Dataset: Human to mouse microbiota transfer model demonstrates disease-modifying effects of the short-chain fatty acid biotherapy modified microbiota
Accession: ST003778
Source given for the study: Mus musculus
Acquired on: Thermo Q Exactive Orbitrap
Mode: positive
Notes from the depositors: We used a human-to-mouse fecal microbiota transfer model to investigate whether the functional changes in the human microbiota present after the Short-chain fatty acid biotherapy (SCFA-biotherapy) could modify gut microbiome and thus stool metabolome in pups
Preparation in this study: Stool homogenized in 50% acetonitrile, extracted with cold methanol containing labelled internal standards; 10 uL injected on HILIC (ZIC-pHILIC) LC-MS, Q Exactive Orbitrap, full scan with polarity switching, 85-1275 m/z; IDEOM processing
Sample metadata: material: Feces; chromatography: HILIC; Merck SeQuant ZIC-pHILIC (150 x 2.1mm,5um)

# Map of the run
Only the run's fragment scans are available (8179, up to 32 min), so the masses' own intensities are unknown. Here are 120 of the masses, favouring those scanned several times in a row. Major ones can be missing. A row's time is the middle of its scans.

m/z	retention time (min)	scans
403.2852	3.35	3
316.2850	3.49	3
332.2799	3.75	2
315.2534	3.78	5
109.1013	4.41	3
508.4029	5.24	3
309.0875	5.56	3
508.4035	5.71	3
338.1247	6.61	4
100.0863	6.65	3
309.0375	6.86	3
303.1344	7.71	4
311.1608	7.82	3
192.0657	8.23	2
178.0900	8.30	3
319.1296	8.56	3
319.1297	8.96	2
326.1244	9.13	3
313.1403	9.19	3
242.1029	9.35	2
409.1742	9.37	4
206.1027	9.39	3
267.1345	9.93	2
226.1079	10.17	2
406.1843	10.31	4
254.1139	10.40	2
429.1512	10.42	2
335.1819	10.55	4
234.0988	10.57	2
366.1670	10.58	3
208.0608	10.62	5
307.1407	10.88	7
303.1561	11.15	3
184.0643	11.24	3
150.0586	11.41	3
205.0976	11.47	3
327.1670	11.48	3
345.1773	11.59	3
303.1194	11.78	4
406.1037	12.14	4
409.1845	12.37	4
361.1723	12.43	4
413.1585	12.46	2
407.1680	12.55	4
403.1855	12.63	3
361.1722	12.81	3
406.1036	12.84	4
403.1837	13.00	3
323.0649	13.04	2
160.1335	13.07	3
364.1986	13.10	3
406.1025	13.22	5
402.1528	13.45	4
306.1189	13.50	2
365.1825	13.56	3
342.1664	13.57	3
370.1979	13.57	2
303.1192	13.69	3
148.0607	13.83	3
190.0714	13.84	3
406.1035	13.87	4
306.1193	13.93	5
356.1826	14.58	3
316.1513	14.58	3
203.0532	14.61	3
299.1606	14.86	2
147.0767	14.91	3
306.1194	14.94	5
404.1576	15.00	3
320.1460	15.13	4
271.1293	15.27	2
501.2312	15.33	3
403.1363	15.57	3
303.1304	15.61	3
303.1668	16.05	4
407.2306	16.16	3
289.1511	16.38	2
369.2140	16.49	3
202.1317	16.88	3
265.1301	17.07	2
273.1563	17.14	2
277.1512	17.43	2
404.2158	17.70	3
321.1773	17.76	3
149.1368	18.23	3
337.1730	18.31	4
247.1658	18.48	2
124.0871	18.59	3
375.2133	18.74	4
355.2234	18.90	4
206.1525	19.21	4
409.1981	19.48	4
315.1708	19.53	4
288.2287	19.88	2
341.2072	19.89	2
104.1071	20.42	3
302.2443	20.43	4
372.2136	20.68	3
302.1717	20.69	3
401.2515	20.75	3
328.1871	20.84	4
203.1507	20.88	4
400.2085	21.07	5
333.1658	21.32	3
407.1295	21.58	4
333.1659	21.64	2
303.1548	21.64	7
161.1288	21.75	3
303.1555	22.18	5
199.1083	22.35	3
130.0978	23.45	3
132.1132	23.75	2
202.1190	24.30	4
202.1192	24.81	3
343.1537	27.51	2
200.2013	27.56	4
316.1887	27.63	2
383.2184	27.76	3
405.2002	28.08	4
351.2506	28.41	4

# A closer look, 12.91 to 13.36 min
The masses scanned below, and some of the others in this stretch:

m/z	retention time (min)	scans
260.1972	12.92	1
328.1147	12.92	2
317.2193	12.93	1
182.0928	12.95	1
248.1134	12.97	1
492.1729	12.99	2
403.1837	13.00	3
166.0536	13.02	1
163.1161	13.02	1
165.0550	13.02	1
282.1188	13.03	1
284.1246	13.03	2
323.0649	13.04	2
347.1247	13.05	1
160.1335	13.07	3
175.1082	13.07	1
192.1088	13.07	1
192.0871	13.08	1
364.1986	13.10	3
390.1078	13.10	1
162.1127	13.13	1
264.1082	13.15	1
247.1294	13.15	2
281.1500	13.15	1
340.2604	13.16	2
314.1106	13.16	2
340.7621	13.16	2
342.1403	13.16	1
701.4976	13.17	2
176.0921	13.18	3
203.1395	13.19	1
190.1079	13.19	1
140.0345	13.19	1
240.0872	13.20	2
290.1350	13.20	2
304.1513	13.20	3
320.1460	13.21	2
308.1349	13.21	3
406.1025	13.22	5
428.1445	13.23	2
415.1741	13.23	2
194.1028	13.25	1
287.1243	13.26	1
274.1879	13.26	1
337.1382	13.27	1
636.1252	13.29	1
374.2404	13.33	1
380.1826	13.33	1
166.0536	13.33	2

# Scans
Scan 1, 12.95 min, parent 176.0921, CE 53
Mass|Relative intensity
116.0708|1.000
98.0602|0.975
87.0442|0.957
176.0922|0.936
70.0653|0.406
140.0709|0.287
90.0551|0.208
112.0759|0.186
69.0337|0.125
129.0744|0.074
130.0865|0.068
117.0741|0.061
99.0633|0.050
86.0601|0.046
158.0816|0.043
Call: [M+H]+ of C7H13NO4; best candidate, uncertain: Spermidic acid, O=C(O)CCCNCCC(=O)O. Class: Carboxylic acids and derivatives.
Ranked candidates for C7H13NO4 [M+H]+: 0.70 Spermidic acid, O=C(O)CCCNCCC(=O)O | 0.30 none of these
Peak assignments: m/z 176.0922 C7H14NO4+ (precursor) | m/z 158.0816 C7H12NO3+ loss of H2O | m/z 140.0709 C7H10NO2+ loss of 2 H2O | m/z 130.0865 C6H12NO2+ loss of CH2O2 | m/z 116.0708 C5H10NO2+ loss of C2H4O2 | m/z 112.0759 C6H10NO+ loss of CH2O2 + H2O | m/z 98.0602 C5H8NO+ loss of C2H6O3 | m/z 90.0551 C3H8NO2+ loss of C4H6O2 | m/z 87.0442 C4H7O2+ loss of C3H7NO2 | m/z 86.0601 C4H8NO+ loss of C3H6O3 | m/z 70.0653 C4H8N+ | m/z 69.0337 C4H5O+

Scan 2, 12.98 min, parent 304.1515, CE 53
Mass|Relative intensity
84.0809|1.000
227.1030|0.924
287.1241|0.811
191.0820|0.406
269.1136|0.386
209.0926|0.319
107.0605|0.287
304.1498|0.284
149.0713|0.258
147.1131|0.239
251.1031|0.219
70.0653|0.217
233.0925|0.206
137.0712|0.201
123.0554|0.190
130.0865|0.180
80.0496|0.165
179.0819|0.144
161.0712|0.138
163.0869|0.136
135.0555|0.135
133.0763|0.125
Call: Ion formula C12H22N3O6+; adduct and structure open.
Peak assignments: m/z 304.1498 C12H22N3O6+ (precursor) | m/z 287.1241 C12H19N2O6+ loss of NH3 | m/z 269.1136 C12H17N2O5+ loss of H2O + NH3 | m/z 251.1031 C12H15N2O4+ loss of 2 H2O + NH3 | m/z 233.0925 C12H13N2O3+ | m/z 227.1030 C10H15N2O4+ loss of C2H7NO2 | m/z 209.0926 C10H13N2O3+ | m/z 191.0820 C10H11N2O2+ | m/z 179.0819 C9H11N2O2+ | m/z 163.0869 C9H11N2O+ | m/z 161.0712 C9H9N2O+ | m/z 149.0713 C8H9N2O+ | m/z 147.1131 C6H15N2O2+ | m/z 137.0712 C7H9N2O+ | m/z 135.0555 C7H7N2O+ | m/z 133.0763 C8H9N2+ | m/z 130.0865 C6H12NO2+ | m/z 123.0554 C6H7N2O+ | m/z 107.0605 C6H7N2+ | m/z 84.0809 C5H10N+ | m/z 80.0496 C5H6N+ | m/z 70.0653 C4H8N+

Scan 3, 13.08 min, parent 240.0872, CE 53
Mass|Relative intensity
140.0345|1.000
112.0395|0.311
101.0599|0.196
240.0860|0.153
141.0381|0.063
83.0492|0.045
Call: Likely formula C11H13NO5 ([M+H]+, ion C11H14NO5+). Class: Pyridines and derivatives.
Peak assignments: m/z 240.0860 C11H14NO5+ (precursor) | m/z 140.0345 C6H6NO3+ | m/z 112.0395 C5H6NO2+ | m/z 101.0599 C5H9O2+ | m/z 83.0492 C5H7O+

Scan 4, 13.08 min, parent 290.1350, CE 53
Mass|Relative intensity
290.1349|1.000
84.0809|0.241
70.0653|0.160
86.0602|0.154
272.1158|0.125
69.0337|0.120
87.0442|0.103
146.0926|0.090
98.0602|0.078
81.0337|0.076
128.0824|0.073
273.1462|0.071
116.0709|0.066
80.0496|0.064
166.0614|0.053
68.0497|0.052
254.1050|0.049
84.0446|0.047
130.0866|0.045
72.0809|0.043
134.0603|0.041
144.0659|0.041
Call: Ion formula probably C11H20N3O6+. This spectrum alone may not be enough to confirm it.
Ranked candidates for C11H19N3O6 [M+H]+: 0.16 CC(=O)NC(C)C(=O)NC(CO)C(=O)NC(C)C(=O)O (in silico) | 0.84 none of these
Peak assignments: m/z 290.1349 C11H20N3O6+ (precursor) | m/z 146.0926 C5H12N3O2+ | m/z 144.0659 C6H10NO3+ | m/z 134.0603 C8H8NO+ | m/z 130.0866 C6H12NO2+ | m/z 128.0824 C5H10N3O+ | m/z 116.0709 C5H10NO2+ | m/z 98.0602 C5H8NO+ | m/z 87.0442 C4H7O2+ | m/z 86.0602 C4H8NO+ | m/z 84.0809 C5H10N+ | m/z 84.0446 C4H6NO+ | m/z 81.0337 C5H5O+ | m/z 80.0496 C5H6N+ | m/z 72.0809 C4H10N+ | m/z 70.0653 C4H8N+ | m/z 69.0337 C4H5O+ | m/z 68.0497 C4H6N+

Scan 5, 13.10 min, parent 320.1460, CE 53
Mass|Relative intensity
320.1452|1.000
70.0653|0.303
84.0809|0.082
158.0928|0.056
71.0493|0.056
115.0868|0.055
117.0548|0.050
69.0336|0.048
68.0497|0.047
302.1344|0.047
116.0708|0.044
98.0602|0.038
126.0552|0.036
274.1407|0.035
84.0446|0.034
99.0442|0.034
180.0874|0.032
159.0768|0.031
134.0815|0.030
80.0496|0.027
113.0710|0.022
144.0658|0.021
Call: Ion formula probably C12H22N3O7+.
Peak assignments: m/z 320.1452 C12H22N3O7+ (precursor) | m/z 302.1344 C12H20N3O6+ loss of H2O | m/z 274.1407 C11H20N3O5+ loss of CH2O2 | m/z 180.0874 C6H14NO5+ | m/z 159.0768 C6H11N2O3+ | m/z 158.0928 C6H12N3O2+ | m/z 144.0658 C6H10NO3+ | m/z 134.0815 C5H12NO3+ | m/z 126.0552 C6H8NO2+ | m/z 117.0548 C5H9O3+ | m/z 116.0708 C5H10NO2+ | m/z 115.0868 C5H11N2O+ | m/z 113.0710 C5H9N2O+ | m/z 99.0442 C5H7O2+ | m/z 98.0602 C5H8NO+ | m/z 84.0809 C5H10N+ | m/z 84.0446 C4H6NO+ | m/z 80.0496 C5H6N+ | m/z 71.0493 C4H7O+ | m/z 70.0653 C4H8N+ | m/z 69.0336 C4H5O+ | m/z 68.0497 C4H6N+

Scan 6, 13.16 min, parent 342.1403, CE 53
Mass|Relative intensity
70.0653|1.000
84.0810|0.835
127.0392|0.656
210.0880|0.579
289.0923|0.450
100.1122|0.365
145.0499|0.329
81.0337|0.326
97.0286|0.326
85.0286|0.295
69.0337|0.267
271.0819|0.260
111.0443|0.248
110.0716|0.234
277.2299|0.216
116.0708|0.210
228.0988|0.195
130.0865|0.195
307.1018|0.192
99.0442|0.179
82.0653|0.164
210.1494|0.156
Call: Ion formula C12H24NO10+; adduct and structure open.
Peak assignments: m/z 307.1018 C12H19O9+ loss of H2O + NH3 | m/z 289.0923 C12H17O8+ loss of 2 H2O + NH3 | m/z 271.0819 C12H15O7+ | m/z 228.0988 C11H16O5+• | m/z 145.0499 C6H9O4+ | m/z 127.0392 C6H7O3+ | m/z 111.0443 C6H7O2+ | m/z 99.0442 C5H7O2+ | m/z 97.0286 C5H5O2+ | m/z 85.0286 C4H5O2+ | m/z 81.0337 C5H5O+ | m/z 69.0337 C4H5O+

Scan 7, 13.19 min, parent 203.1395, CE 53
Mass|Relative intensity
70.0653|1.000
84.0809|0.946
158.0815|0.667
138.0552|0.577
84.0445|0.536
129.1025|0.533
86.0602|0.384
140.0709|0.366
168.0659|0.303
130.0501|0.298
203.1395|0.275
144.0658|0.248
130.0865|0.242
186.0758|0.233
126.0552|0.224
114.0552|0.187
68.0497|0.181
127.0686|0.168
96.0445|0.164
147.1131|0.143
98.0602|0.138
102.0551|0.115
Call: Ion formula C9H19N2O3+; adduct and structure open. Class: Carboxylic acids and derivatives.
Peak assignments: m/z 203.1395 C9H19N2O3+ (precursor) | m/z 158.0815 C7H12NO3+ loss of C2H7N | m/z 147.1131 C6H15N2O2+ loss of C3H4O | m/z 144.0658 C6H10NO3+ loss of C3H9N | m/z 140.0709 C7H10NO2+ | m/z 130.0865 C6H12NO2+ loss of C3H7NO | m/z 130.0501 C5H8NO3+ loss of C4H11N | m/z 129.1025 C6H13N2O+ loss of C3H6O2 | m/z 126.0552 C6H8NO2+ | m/z 114.0552 C5H8NO2+ loss of C4H11NO | m/z 102.0551 C4H8NO2+ | m/z 98.0602 C5H8NO+ | m/z 96.0445 C5H6NO+ | m/z 86.0602 C4H8NO+ | m/z 84.0809 C5H10N+ | m/z 84.0445 C4H6NO+ | m/z 70.0653 C4H8N+ | m/z 68.0497 C4H6N+

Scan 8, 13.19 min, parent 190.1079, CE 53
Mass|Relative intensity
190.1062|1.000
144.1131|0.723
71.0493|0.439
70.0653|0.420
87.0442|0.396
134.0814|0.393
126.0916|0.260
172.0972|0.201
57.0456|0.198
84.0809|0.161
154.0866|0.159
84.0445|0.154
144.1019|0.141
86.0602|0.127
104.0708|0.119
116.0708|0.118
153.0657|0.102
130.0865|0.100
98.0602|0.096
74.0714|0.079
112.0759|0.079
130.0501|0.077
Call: Mass differences fit CH2O2 + H2O to 126.0916. By mass alone: 172.0972 C8H14NO3+, 144.1131 C6H14N3O+, 144.1019 C7H14NO2+, 134.0814 C5H12NO3+, 130.0865 C6H12NO2+, 130.0501 C5H8NO3+, 126.0916 C7H12NO+, 116.0708 C5H10NO2+, 112.0759 C6H10NO+, 104.0708 C4H10NO2+, 98.0602 C5H8NO+, 87.0442 C4H7O2+, 86.0602 C4H8NO+, 84.0809 C5H10N+, 84.0445 C4H6NO+, 74.0714 C2H8N3+, 71.0493 C4H7O+, 70.0653 C4H8N+. No confident formula. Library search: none. The spectrum may be mixed.

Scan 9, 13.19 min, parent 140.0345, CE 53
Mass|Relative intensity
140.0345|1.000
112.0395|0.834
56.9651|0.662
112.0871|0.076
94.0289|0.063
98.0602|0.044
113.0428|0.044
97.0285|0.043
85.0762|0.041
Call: Likely formula C6H5NO3 ([M+H]+, ion C6H6NO3+). Class: Pyridines and derivatives.
Ranked candidates for C6H5NO3 [M+H]+: 0.41 5-Hydroxypicolinic acid, O=C(O)c1ccc(O)cn1 | 0.05 (5-hydroxy-2-pyridinyl) formate, O=COc1ccc(O)cn1 | 0.04 5-hydroxy-6-oxo-1H-pyridine-2-carbaldehyde, O=Cc1ccc(O)c(=O)[nH]1 | 0.50 none of these
Peak assignments: m/z 140.0345 C6H6NO3+ (precursor) | m/z 112.0395 C5H6NO2+ loss of CO | m/z 97.0285 C5H5O2+ loss of HNCO | m/z 94.0289 C5H4NO+ loss of CH2O2

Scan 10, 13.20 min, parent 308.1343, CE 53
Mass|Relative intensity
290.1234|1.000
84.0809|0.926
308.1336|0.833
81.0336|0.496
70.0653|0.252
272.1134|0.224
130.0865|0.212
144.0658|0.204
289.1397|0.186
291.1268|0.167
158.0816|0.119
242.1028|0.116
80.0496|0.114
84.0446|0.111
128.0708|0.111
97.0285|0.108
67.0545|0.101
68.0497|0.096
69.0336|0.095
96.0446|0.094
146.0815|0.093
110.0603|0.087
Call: Likely formula C12H21NO8 ([M+H]+, ion C12H22NO8+).
Peak assignments: m/z 308.1336 C12H22NO8+ (precursor) | m/z 290.1234 C12H20NO7+ loss of H2O | m/z 272.1134 C12H18NO6+ loss of 2 H2O | m/z 242.1028 C11H16NO5+ | m/z 158.0816 C7H12NO3+ | m/z 146.0815 C6H12NO3+ | m/z 144.0658 C6H10NO3+ | m/z 130.0865 C6H12NO2+ | m/z 128.0708 C6H10NO2+ | m/z 110.0603 C6H8NO+ | m/z 97.0285 C5H5O2+ | m/z 96.0446 C5H6NO+ | m/z 84.0809 C5H10N+ | m/z 84.0446 C4H6NO+ | m/z 81.0336 C5H5O+ | m/z 80.0496 C5H6N+ | m/z 70.0653 C4H8N+ | m/z 69.0336 C4H5O+ | m/z 68.0497 C4H6N+ | m/z 67.0545 C5H7+

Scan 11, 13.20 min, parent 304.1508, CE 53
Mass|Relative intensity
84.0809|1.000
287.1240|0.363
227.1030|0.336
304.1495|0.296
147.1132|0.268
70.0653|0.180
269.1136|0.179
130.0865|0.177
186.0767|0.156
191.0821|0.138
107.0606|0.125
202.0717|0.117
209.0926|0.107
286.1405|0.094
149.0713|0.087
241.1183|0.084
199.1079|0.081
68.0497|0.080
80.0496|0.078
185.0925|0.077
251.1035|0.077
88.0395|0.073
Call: Ion formula C12H22N3O6+; adduct and structure open.
Peak assignments: m/z 304.1495 C12H22N3O6+ (precursor) | m/z 287.1240 C12H19N2O6+ loss of NH3 | m/z 286.1405 C12H20N3O5+ loss of H2O | m/z 269.1136 C12H17N2O5+ loss of H2O + NH3 | m/z 251.1035 C12H15N2O4+ loss of 2 H2O + NH3 | m/z 241.1183 C11H17N2O4+ loss of CH5NO2 | m/z 227.1030 C10H15N2O4+ loss of C2H7NO2 | m/z 209.0926 C10H13N2O3+ | m/z 202.0717 C8H12NO5+ | m/z 199.1079 C9H15N2O3+ | m/z 191.0821 C10H11N2O2+ | m/z 186.0767 C8H12NO4+ | m/z 185.0925 C8H13N2O3+ | m/z 149.0713 C8H9N2O+ | m/z 147.1132 C6H15N2O2+ | m/z 130.0865 C6H12NO2+ | m/z 107.0606 C6H7N2+ | m/z 88.0395 C3H6NO2+ | m/z 84.0809 C5H10N+ | m/z 80.0496 C5H6N+ | m/z 70.0653 C4H8N+ | m/z 68.0497 C4H6N+

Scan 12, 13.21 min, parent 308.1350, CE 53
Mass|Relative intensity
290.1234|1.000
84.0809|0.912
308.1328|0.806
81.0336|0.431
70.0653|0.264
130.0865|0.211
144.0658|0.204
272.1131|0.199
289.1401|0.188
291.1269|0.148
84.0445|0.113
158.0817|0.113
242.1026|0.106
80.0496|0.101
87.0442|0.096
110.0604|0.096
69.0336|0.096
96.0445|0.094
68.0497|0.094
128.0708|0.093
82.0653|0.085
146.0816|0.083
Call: Likely formula C12H21NO8 ([M+H]+, ion C12H22NO8+).
Peak assignments: m/z 308.1328 C12H22NO8+ (precursor) | m/z 290.1234 C12H20NO7+ loss of H2O | m/z 272.1131 C12H18NO6+ loss of 2 H2O | m/z 242.1026 C11H16NO5+ | m/z 158.0817 C7H12NO3+ | m/z 146.0816 C6H12NO3+ | m/z 144.0658 C6H10NO3+ | m/z 130.0865 C6H12NO2+ | m/z 128.0708 C6H10NO2+ | m/z 110.0604 C6H8NO+ | m/z 96.0445 C5H6NO+ | m/z 87.0442 C4H7O2+ | m/z 84.0809 C5H10N+ | m/z 84.0445 C4H6NO+ | m/z 82.0653 C5H8N+ | m/z 81.0336 C5H5O+ | m/z 80.0496 C5H6N+ | m/z 70.0653 C4H8N+ | m/z 69.0336 C4H5O+ | m/z 68.0497 C4H6N+

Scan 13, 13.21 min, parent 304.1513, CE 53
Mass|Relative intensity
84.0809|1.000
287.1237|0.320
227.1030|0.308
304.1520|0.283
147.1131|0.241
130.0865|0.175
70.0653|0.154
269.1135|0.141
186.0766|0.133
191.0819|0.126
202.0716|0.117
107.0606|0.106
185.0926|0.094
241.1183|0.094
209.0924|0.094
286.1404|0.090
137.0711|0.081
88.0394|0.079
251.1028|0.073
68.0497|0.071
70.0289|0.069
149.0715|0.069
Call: Ion formula C12H22N3O6+; adduct and structure open.
Peak assignments: m/z 304.1520 C12H22N3O6+ (precursor) | m/z 287.1237 C12H19N2O6+ loss of NH3 | m/z 286.1404 C12H20N3O5+ loss of H2O | m/z 269.1135 C12H17N2O5+ loss of H2O + NH3 | m/z 251.1028 C12H15N2O4+ loss of 2 H2O + NH3 | m/z 241.1183 C11H17N2O4+ loss of CH5NO2 | m/z 227.1030 C10H15N2O4+ loss of C2H7NO2 | m/z 209.0924 C10H13N2O3+ | m/z 202.0716 C8H12NO5+ | m/z 191.0819 C10H11N2O2+ | m/z 186.0766 C8H12NO4+ | m/z 185.0926 C8H13N2O3+ | m/z 149.0715 C8H9N2O+ | m/z 147.1131 C6H15N2O2+ | m/z 137.0711 C7H9N2O+ | m/z 130.0865 C6H12NO2+ | m/z 107.0606 C6H7N2+ | m/z 88.0394 C3H6NO2+ | m/z 84.0809 C5H10N+ | m/z 70.0653 C4H8N+ | m/z 70.0289 C3H4NO+ | m/z 68.0497 C4H6N+

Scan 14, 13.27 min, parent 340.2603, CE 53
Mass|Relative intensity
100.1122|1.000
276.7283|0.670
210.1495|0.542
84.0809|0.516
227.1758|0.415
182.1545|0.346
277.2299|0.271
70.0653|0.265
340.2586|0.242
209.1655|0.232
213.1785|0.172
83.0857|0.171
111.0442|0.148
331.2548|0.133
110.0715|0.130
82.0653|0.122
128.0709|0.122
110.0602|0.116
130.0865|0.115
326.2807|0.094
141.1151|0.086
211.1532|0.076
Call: By mass alone: 130.0865 C6H12NO2+, 128.0709 C6H10NO2+, 111.0442 C6H7O2+, 110.0715 C5H8N3+, 110.0602 C6H8NO+, 100.1122 C6H14N+, 84.0809 C5H10N+, 83.0857 C6H11+, 82.0653 C5H8N+, 70.0653 C4H8N+. No confident formula. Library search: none.

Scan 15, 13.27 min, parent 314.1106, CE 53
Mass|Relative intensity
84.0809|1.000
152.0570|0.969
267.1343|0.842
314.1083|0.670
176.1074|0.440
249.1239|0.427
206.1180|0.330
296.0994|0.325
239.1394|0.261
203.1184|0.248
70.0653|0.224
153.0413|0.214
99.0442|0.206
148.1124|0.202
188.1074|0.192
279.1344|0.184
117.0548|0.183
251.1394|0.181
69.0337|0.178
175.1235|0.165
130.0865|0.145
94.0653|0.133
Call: Mass differences fit H2O to 296.0994, C6H10O5 to 152.0570. By mass alone: 148.1124 C10H14N+, 130.0865 C6H12NO2+, 117.0548 C5H9O3+, 99.0442 C5H7O2+, 94.0653 C6H8N+, 84.0809 C5H10N+, 70.0653 C4H8N+, 69.0337 C4H5O+. No confident formula. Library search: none.

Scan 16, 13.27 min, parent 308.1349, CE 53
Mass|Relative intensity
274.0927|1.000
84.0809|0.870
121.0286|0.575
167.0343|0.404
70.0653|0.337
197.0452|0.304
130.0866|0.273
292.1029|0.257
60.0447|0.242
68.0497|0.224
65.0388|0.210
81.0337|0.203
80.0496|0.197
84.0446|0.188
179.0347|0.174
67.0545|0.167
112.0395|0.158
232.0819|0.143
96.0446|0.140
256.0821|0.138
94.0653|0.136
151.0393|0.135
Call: Ion formula C12H22NO8+; adduct and structure open.
Peak assignments: m/z 292.1029 C11H18NO8+ loss of CH4 | m/z 274.0927 C11H16NO7+ | m/z 256.0821 C11H14NO6+ | m/z 232.0819 C9H14NO6+ loss of C3H8O2 | m/z 197.0452 C9H9O5+ | m/z 179.0347 C9H7O4+ | m/z 167.0343 C8H7O4+ | m/z 151.0393 C8H7O3+ | m/z 130.0866 C6H12NO2+ | m/z 121.0286 C7H5O2+ | m/z 112.0395 C5H6NO2+ | m/z 96.0446 C5H6NO+ | m/z 94.0653 C6H8N+ | m/z 84.0809 C5H10N+ | m/z 84.0446 C4H6NO+ | m/z 81.0337 C5H5O+ | m/z 80.0496 C5H6N+ | m/z 70.0653 C4H8N+ | m/z 68.0497 C4H6N+ | m/z 67.0545 C5H7+ | m/z 65.0388 C5H5+ | m/z 60.0447 C2H6NO+

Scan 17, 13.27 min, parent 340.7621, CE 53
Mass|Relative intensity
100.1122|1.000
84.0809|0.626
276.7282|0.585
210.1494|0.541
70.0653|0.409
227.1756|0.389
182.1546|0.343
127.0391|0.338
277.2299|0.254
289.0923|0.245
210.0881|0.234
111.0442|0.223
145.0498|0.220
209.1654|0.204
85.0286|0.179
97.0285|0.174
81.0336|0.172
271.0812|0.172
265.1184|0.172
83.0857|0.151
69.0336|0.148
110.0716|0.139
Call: By mass alone: 127.0391 C6H7O3+, 111.0442 C6H7O2+, 110.0716 C5H8N3+, 100.1122 C6H14N+, 97.0285 C5H5O2+, 85.0286 C4H5O2+, 84.0809 C5H10N+, 83.0857 C6H11+, 81.0336 C5H5O+, 70.0653 C4H8N+, 69.0336 C4H5O+. No confident formula. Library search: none. The spectrum may be mixed.

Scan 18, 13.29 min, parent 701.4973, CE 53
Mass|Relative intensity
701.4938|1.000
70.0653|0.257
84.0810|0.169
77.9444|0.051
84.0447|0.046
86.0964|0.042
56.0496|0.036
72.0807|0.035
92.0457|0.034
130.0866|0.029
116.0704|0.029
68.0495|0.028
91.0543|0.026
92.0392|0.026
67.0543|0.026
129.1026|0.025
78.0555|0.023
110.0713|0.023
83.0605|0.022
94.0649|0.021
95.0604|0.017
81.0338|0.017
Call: By mass alone: 130.0866 C6H12NO2+, 129.1026 C6H13N2O+, 116.0704 C5H10NO2+, 110.0713 C5H8N3+, 95.0604 C5H7N2+, 94.0649 C6H8N+, 91.0543 C7H7+, 86.0964 C5H12N+, 84.0810 C5H10N+, 84.0447 C4H6NO+, 83.0605 C4H7N2+, 81.0338 C5H5O+, 78.0555 C2H8NO2+, 72.0807 C4H10N+, 70.0653 C4H8N+, 68.0495 C4H6N+, 67.0543 C5H7+, 56.0496 C3H6N+. No confident formula. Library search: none.

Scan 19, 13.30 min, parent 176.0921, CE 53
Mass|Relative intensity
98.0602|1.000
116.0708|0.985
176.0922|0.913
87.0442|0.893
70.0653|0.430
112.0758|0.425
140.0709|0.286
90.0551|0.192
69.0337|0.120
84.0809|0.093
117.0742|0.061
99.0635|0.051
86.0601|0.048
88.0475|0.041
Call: Ion formula C7H14NO4+; adduct and structure open. Class: Carboxylic acids and derivatives.
Peak assignments: m/z 176.0922 C7H14NO4+ (precursor) | m/z 140.0709 C7H10NO2+ loss of 2 H2O | m/z 116.0708 C5H10NO2+ loss of C2H4O2 | m/z 112.0758 C6H10NO+ loss of CH2O2 + H2O | m/z 98.0602 C5H8NO+ loss of C2H6O3 | m/z 90.0551 C3H8NO2+ loss of C4H6O2 | m/z 87.0442 C4H7O2+ loss of C3H7NO2 | m/z 86.0601 C4H8NO+ loss of C3H6O3 | m/z 84.0809 C5H10N+ loss of C2H4O4 | m/z 70.0653 C4H8N+ | m/z 69.0337 C4H5O+

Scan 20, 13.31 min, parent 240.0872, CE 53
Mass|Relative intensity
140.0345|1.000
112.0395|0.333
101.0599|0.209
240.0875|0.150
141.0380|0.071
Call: Likely formula C11H13NO5 ([M+H]+, ion C11H14NO5+). Class: Pyridines and derivatives.
Peak assignments: m/z 240.0875 C11H14NO5+ (precursor) | m/z 140.0345 C6H6NO3+ | m/z 112.0395 C5H6NO2+ | m/z 101.0599 C5H9O2+

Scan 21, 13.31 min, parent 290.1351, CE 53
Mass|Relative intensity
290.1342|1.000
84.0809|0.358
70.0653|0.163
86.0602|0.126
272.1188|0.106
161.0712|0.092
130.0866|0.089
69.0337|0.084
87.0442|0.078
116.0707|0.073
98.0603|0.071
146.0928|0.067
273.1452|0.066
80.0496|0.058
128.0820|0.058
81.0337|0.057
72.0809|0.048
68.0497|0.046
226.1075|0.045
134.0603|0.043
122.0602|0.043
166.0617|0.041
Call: Likely formula C11H19N3O6 ([M+H]+, ion C11H20N3O6+). This spectrum alone may not be enough to confirm it.
Ranked candidates for C11H19N3O6 [M+H]+: 0.34 Gly-Asp-Val, CC(C)C(NC(=O)C(CC(=O)O)NC(=O)CN)C(=O)O | 0.66 none of these
Peak assignments: m/z 290.1342 C11H20N3O6+ (precursor) | m/z 166.0617 C9H10O3+• | m/z 161.0712 C9H9N2O+ | m/z 146.0928 C5H12N3O2+ | m/z 134.0603 C8H8NO+ | m/z 130.0866 C6H12NO2+ | m/z 128.0820 C5H10N3O+ | m/z 122.0602 C7H8NO+ | m/z 116.0707 C5H10NO2+ | m/z 98.0603 C5H8NO+ | m/z 87.0442 C4H7O2+ | m/z 86.0602 C4H8NO+ | m/z 84.0809 C5H10N+ | m/z 81.0337 C5H5O+ | m/z 80.0496 C5H6N+ | m/z 72.0809 C4H10N+ | m/z 70.0653 C4H8N+ | m/z 69.0337 C4H5O+ | m/z 68.0497 C4H6N+

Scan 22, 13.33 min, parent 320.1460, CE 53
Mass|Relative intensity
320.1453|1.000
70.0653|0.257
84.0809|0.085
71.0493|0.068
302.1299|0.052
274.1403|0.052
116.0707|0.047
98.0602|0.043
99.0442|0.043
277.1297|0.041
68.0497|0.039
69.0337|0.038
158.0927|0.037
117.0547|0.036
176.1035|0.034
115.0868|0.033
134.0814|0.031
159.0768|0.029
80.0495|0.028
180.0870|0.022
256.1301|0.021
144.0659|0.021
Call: Ion formula C12H22N3O7+; adduct and structure open.
Peak assignments: m/z 320.1453 C12H22N3O7+ (precursor) | m/z 274.1403 C11H20N3O5+ loss of CH2O2 | m/z 256.1301 C11H18N3O4+ loss of CH2O2 + H2O | m/z 180.0870 C6H14NO5+ | m/z 176.1035 C6H14N3O3+ | m/z 159.0768 C6H11N2O3+ | m/z 158.0927 C6H12N3O2+ | m/z 144.0659 C6H10NO3+ | m/z 134.0814 C5H12NO3+ | m/z 117.0547 C5H9O3+ | m/z 116.0707 C5H10NO2+ | m/z 115.0868 C5H11N2O+ | m/z 99.0442 C5H7O2+ | m/z 98.0602 C5H8NO+ | m/z 84.0809 C5H10N+ | m/z 80.0495 C5H6N+ | m/z 71.0493 C4H7O+ | m/z 70.0653 C4H8N+ | m/z 69.0337 C4H5O+ | m/z 68.0497 C4H6N+

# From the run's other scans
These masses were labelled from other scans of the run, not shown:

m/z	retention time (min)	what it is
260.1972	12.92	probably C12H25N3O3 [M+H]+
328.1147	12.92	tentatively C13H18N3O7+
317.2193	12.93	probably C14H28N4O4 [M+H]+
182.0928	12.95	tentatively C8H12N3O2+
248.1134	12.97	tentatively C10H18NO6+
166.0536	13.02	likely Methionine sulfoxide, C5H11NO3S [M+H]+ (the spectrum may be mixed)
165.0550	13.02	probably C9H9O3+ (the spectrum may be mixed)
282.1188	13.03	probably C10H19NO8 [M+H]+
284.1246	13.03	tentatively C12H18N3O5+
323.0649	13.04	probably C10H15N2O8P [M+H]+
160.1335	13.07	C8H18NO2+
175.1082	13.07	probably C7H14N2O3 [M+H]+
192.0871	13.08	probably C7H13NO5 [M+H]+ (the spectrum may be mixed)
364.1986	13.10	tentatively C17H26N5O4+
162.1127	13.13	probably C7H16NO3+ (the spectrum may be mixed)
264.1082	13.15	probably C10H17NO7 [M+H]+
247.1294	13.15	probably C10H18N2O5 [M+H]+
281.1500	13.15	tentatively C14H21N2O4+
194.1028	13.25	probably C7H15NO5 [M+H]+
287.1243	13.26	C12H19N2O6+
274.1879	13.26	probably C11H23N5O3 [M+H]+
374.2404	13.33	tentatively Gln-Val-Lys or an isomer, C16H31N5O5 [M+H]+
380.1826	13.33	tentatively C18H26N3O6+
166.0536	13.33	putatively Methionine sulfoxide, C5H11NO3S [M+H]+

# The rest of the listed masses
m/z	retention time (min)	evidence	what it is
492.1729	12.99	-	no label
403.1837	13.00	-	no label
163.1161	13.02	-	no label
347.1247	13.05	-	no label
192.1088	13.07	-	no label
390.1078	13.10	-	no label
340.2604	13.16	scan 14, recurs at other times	no label (perhaps background, or a peak's tail)
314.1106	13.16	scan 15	no label
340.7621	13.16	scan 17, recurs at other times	no label (perhaps background, or a peak's tail)
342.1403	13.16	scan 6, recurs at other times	C12H24NO10+ (perhaps background, or a peak's tail)
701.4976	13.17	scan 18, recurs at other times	no label (perhaps background, or a peak's tail)
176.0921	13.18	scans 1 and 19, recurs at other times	tentatively Spermidic acid, C7H13NO4 [M+H]+ (perhaps background, or a peak's tail)
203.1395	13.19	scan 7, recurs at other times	C9H19N2O3+ (perhaps background, or a peak's tail)
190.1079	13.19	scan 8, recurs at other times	no label (perhaps background, or a peak's tail)
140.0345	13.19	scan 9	probably C6H5NO3 [M+H]+
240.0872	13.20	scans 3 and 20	probably C11H13NO5 [M+H]+
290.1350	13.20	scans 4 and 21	probably C11H19N3O6 [M+H]+
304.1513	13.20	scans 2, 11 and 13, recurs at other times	C12H22N3O6+ (perhaps background, or a peak's tail)
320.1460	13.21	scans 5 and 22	tentatively C12H22N3O7+
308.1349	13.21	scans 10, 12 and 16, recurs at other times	probably C12H21NO8 [M+H]+ (perhaps background, or a peak's tail)
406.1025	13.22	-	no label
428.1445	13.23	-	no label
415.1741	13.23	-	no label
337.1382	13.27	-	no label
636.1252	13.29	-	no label